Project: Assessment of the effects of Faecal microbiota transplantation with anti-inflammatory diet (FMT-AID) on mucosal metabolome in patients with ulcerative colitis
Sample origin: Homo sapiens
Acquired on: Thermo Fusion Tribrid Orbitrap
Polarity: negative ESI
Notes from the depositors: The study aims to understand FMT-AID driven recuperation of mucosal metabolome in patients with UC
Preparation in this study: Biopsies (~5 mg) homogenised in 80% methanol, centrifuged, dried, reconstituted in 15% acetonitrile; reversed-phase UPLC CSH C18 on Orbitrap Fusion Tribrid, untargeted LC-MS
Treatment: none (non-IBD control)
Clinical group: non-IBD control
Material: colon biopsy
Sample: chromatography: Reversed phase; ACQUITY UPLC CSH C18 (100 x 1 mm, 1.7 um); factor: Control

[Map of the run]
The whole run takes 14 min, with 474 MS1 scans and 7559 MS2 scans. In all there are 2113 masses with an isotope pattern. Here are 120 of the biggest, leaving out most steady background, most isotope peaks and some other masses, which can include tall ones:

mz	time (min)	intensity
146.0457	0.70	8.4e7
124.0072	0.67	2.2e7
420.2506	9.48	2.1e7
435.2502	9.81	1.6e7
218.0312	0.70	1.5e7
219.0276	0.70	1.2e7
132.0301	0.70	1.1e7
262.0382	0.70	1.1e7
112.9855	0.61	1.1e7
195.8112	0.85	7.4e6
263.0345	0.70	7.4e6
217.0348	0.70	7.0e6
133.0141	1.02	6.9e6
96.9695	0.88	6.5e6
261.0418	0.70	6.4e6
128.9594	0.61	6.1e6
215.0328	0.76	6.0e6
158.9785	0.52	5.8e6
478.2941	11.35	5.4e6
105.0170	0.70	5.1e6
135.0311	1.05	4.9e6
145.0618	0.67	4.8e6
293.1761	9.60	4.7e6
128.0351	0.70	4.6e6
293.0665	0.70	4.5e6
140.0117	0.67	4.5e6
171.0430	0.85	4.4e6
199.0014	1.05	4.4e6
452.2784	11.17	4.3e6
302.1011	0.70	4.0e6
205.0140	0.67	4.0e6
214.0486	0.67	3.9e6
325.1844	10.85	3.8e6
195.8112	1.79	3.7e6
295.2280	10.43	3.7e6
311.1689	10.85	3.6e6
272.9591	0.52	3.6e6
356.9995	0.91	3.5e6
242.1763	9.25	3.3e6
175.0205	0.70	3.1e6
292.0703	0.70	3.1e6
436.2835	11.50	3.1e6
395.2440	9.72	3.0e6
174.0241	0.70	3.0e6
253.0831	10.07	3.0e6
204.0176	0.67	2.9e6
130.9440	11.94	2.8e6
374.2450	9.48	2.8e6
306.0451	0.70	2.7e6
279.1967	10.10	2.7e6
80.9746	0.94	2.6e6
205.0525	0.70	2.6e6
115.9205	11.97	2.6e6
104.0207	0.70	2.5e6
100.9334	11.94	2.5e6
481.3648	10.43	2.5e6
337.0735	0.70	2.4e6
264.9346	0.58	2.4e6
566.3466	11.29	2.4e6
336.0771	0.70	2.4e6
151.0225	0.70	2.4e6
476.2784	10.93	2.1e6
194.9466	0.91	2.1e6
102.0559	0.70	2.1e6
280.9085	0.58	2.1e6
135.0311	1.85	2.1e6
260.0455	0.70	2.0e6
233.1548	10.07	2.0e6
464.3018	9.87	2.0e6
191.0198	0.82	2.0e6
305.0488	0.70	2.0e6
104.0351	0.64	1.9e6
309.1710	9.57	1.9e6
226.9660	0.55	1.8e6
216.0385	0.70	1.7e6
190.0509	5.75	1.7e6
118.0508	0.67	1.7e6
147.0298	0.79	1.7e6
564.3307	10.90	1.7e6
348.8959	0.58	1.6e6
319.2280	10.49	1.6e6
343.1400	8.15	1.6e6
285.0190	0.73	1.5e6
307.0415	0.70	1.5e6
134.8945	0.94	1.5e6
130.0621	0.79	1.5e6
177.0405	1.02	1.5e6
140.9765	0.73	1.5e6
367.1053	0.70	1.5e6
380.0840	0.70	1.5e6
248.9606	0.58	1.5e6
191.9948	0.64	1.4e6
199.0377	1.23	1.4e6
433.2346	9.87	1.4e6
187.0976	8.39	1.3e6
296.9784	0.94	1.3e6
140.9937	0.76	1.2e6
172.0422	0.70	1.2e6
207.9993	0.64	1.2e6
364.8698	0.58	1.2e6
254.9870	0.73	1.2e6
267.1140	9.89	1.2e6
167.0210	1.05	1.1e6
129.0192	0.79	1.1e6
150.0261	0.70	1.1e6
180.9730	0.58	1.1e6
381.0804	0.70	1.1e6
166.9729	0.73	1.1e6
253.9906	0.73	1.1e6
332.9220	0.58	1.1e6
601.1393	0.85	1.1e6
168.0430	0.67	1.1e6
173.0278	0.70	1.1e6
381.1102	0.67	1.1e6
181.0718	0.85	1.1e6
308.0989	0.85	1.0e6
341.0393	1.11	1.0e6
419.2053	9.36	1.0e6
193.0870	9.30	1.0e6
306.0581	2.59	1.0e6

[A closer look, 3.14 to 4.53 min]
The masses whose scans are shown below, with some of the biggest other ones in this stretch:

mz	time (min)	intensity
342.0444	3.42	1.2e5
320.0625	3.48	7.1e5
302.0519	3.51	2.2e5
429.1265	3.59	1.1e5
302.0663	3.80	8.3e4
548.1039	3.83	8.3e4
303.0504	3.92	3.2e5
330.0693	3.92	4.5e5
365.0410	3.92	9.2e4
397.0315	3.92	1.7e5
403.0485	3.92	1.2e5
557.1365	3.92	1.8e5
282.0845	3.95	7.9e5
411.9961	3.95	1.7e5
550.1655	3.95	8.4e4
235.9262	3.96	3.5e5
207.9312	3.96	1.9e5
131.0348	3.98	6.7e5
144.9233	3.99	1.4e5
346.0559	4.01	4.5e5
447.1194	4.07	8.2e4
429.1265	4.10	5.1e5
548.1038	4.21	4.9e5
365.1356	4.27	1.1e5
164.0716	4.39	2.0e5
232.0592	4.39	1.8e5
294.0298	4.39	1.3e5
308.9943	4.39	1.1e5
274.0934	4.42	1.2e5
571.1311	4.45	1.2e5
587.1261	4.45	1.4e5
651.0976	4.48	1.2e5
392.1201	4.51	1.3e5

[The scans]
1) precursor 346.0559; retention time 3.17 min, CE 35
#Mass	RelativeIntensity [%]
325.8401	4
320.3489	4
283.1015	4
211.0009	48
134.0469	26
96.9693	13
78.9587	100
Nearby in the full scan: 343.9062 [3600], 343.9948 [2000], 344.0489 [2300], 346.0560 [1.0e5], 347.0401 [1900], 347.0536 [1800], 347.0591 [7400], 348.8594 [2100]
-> Composition C10H13N5O7P-; not identified further. (p = 1.00). Likely class: Purine nucleotides.
Peak assignments: 211.0009 C5H8O7P- | 134.0469 C5H4N5- | 96.9693 H2O4P- | 78.9587 O3P-

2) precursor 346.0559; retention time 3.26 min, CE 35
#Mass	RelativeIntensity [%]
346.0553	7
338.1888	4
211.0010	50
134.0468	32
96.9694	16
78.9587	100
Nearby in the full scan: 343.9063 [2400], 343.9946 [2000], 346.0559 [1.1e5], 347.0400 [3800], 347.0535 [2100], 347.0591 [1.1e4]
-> Composition C10H13N5O7P-; not identified further. (p = 1.00). Likely class: Purine nucleotides.
Peak assignments: 346.0553 C10H13N5O7P- (precursor) | 211.0010 C5H8O7P- | 134.0468 C5H4N5- | 96.9694 H2O4P- | 78.9587 O3P-

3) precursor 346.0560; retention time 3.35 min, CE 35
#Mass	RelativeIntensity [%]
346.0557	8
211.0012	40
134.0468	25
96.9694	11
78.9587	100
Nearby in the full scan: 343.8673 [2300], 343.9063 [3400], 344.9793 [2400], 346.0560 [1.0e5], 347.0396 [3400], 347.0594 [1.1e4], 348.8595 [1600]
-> Composition C10H13N5O7P-; not identified further. (p = 1.00). Likely class: Purine nucleotides.
Peak assignments: 346.0557 C10H13N5O7P- (precursor) | 211.0012 C5H8O7P- | 134.0468 C5H4N5- | 96.9694 H2O4P- | 78.9587 O3P-

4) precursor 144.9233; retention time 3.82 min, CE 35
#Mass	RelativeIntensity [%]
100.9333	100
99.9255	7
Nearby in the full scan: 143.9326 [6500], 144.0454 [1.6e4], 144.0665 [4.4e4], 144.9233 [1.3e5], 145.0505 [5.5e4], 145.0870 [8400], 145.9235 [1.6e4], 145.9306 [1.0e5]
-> Likely inorganic or metal-containing ion. (p = 0.80)

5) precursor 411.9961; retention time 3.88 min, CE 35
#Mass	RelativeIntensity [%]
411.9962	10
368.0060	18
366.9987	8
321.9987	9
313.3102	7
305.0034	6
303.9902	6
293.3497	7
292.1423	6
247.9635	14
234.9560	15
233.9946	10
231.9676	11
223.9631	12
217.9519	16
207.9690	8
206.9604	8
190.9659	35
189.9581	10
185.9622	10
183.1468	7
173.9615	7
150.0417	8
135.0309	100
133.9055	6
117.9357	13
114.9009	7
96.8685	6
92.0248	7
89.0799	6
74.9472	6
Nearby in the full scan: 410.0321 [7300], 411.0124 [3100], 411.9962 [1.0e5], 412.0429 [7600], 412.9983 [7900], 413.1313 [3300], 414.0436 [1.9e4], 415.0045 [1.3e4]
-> Precursor loses CO2 to 368.0060.

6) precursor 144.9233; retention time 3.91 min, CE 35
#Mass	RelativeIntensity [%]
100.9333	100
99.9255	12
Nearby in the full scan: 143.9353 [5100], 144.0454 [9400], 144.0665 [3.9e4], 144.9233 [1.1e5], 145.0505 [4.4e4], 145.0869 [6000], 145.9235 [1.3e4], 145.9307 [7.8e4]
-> Likely inorganic or metal-containing ion. (p = 0.80)

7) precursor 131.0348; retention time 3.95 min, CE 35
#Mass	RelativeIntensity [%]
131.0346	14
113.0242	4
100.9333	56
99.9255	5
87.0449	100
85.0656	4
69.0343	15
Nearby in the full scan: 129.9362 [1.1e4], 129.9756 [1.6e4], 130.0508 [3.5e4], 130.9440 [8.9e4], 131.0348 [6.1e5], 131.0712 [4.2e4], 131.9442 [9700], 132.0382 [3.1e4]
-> Composition C5H7O4-; not identified further. (p = 1.00). Likely class: Fatty Acyls.
Peak assignments: 131.0346 C5H7O4- (precursor) | 113.0242 C5H5O3- | 87.0449 C4H7O2- | 69.0343 C4H5O-

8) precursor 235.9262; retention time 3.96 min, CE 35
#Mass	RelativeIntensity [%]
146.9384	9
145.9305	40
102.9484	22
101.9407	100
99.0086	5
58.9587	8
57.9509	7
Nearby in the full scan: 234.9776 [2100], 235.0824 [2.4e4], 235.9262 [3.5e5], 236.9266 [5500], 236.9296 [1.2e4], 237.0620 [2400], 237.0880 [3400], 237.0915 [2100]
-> Likely inorganic or metal-containing ion. (p = 0.80)

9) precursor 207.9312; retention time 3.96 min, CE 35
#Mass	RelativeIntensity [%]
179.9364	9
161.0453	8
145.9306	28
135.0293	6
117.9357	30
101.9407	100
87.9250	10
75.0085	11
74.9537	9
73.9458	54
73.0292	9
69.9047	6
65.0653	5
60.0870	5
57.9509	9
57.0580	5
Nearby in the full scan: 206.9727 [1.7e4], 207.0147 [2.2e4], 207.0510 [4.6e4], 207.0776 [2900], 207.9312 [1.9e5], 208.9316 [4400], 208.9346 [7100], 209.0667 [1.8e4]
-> Likely inorganic or metal-containing ion. (p = 0.80)

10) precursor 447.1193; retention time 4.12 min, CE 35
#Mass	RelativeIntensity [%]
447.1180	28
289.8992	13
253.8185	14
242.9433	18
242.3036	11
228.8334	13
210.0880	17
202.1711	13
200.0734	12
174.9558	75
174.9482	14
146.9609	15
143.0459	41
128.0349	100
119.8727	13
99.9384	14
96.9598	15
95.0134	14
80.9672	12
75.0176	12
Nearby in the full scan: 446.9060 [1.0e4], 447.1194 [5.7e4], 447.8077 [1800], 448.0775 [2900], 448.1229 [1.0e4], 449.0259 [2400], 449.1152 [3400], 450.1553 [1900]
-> Likely formula C16H24N4O9S ([M-H]-, ion C16H23N4O9S-). A better scan would help confirm this. (p = 0.82).
Peak assignments: 447.1180 C16H23N4O9S- (precursor) | 210.0880 C9H12N3O3- | 200.0734 C7H12N4OS-• | 143.0459 C5H7N2O3- | 128.0349 C5H6NO3- | 96.9598 HO4S- | 95.0134 C5H3O2-

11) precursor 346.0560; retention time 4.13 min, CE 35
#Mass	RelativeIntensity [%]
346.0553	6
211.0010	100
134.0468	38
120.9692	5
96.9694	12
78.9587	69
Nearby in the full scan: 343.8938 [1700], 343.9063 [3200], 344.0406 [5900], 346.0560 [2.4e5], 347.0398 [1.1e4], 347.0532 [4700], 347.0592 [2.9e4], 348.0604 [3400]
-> Level 2: 3'-AMP | C10H14N5O7P | [M-H]- | Nc1ncnc2c1ncn2C1OC(CO)C(OP(=O)(O)O)C1O. Compound class: Nucleosides, nucleotides, and analogues / Ribonucleoside 3'-phosphates.
Peak assignments: 346.0553 C10H13N5O7P- (precursor) | 211.0010 C5H8O7P- (*C1OC(CO)C(OP(=O)(O)O)C1O) | 134.0468 C5H4N5- deprotonated adenine | 120.9692 C2H2O4P- | 96.9694 H2O4P- dihydrogen phosphate | 78.9587 O3P- metaphosphate

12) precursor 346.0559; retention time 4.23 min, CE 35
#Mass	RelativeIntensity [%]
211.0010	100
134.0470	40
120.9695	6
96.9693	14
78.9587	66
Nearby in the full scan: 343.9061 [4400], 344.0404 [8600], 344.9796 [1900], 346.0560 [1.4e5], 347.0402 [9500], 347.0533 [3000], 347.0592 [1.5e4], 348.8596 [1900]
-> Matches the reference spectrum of 3'-AMP. Formula C10H14N5O7P, ion [M-H]-, structure O(C1C(CO)OC(n2cnc3c(N)ncnc32)C1O)P(=O)(O)O.
Peak assignments: 211.0010 C5H8O7P- (*C1OC(CO)C(OP(=O)(O)O)C1O) | 134.0470 C5H4N5- deprotonated adenine | 120.9695 C2H2O4P- | 96.9693 H2O4P- dihydrogen phosphate | 78.9587 O3P- metaphosphate

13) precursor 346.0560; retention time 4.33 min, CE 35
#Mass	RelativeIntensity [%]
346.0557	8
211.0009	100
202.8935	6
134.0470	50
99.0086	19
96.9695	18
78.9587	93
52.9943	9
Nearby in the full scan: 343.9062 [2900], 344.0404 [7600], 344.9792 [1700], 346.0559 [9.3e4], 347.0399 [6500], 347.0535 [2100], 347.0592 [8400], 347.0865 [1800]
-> Composition C10H13N5O7P-; not identified further. (p = 1.00). Likely class: Purine nucleotides.
Peak assignments: 346.0557 C10H13N5O7P- (precursor) | 211.0009 C5H8O7P- | 134.0470 C5H4N5- | 99.0086 C4H3O3- | 96.9695 H2O4P- | 78.9587 O3P-

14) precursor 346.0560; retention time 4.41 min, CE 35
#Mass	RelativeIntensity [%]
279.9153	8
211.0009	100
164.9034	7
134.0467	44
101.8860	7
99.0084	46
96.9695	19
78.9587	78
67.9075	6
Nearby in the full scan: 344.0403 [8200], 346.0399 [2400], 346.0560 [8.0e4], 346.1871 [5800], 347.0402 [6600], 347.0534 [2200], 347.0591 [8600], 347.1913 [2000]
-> Composition C10H13N5O7P-; not identified further. (p = 1.00).
Peak assignments: 211.0009 C5H8O7P- | 134.0467 C5H4N5- | 99.0084 C4H3O3- | 96.9695 H2O4P- | 78.9587 O3P-

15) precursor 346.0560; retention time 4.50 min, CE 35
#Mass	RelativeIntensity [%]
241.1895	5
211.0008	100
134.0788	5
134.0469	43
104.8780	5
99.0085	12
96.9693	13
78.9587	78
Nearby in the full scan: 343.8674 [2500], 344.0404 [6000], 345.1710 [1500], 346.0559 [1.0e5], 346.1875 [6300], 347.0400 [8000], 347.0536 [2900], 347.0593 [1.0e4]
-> Composition C10H13N5O7P-; not identified further. (p = 1.00).
Peak assignments: 211.0008 C5H8O7P- | 134.0469 C5H4N5- | 99.0085 C4H3O3- | 96.9693 H2O4P- | 78.9587 O3P-

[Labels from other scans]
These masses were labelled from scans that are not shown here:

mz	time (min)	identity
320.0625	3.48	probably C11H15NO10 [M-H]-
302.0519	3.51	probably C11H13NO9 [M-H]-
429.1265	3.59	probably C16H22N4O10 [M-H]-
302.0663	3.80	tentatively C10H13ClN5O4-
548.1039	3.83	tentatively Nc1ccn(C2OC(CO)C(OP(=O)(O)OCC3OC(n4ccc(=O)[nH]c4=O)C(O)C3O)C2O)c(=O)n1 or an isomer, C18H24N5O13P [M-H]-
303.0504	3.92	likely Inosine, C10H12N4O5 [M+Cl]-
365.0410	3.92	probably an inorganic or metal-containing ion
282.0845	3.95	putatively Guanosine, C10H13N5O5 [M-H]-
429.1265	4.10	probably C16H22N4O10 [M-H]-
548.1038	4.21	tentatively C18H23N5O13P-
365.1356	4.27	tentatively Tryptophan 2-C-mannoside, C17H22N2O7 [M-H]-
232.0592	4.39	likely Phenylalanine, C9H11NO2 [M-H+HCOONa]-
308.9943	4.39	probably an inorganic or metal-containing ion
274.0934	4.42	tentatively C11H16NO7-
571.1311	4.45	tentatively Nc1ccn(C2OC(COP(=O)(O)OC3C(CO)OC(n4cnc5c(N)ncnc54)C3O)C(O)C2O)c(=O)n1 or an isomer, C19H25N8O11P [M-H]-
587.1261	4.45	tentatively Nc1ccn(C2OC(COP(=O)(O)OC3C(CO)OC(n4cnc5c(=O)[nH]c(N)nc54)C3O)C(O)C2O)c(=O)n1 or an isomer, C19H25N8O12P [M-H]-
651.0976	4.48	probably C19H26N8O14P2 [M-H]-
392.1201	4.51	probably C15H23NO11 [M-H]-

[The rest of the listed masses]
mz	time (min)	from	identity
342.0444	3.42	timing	probably [M+Na-2H]- of the molecule that gives 320.0625 (C11H15NO10)
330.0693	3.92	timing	probably [M+NO3]- of the molecule that gives 303.0504 (likely Inosine)
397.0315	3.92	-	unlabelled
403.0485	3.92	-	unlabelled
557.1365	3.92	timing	probably [2M+Na-2H]- of the molecule that gives 303.0504 (likely Inosine)
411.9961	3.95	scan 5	unlabelled
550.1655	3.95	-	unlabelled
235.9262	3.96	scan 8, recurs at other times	probably an inorganic or metal-containing ion (perhaps background, or a peak's tail)
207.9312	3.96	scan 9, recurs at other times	probably an inorganic or metal-containing ion (perhaps background, or a peak's tail)
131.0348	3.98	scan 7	C5H7O4-
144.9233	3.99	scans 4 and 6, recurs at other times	probably an inorganic or metal-containing ion (perhaps background, or a peak's tail)
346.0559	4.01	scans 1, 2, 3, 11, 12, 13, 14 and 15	putatively 3'-AMP, C10H14N5O7P [M-H]-
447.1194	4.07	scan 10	probably C16H24N4O9S [M-H]-
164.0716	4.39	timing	probably [M-H]- of the molecule that gives 232.0592 (likely Phenylalanine)
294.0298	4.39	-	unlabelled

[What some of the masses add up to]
- At 3.48 min, 2 masses probably come from one molecule, C11H15NO10: 320.0625 [M-H]- and 342.0444 [M+Na-2H]-.
- At 3.92 min, 3 masses probably come from one molecule, likely Inosine (C10H12N4O5): 303.0504 [M+Cl]-, 330.0693 [M+NO3]- and 557.1365 [2M+Na-2H]-.
- At 4.39 min, 2 masses probably come from one molecule, likely Phenylalanine (C9H11NO2): 232.0592 [M-H+HCOONa]- and 164.0716 [M-H]-.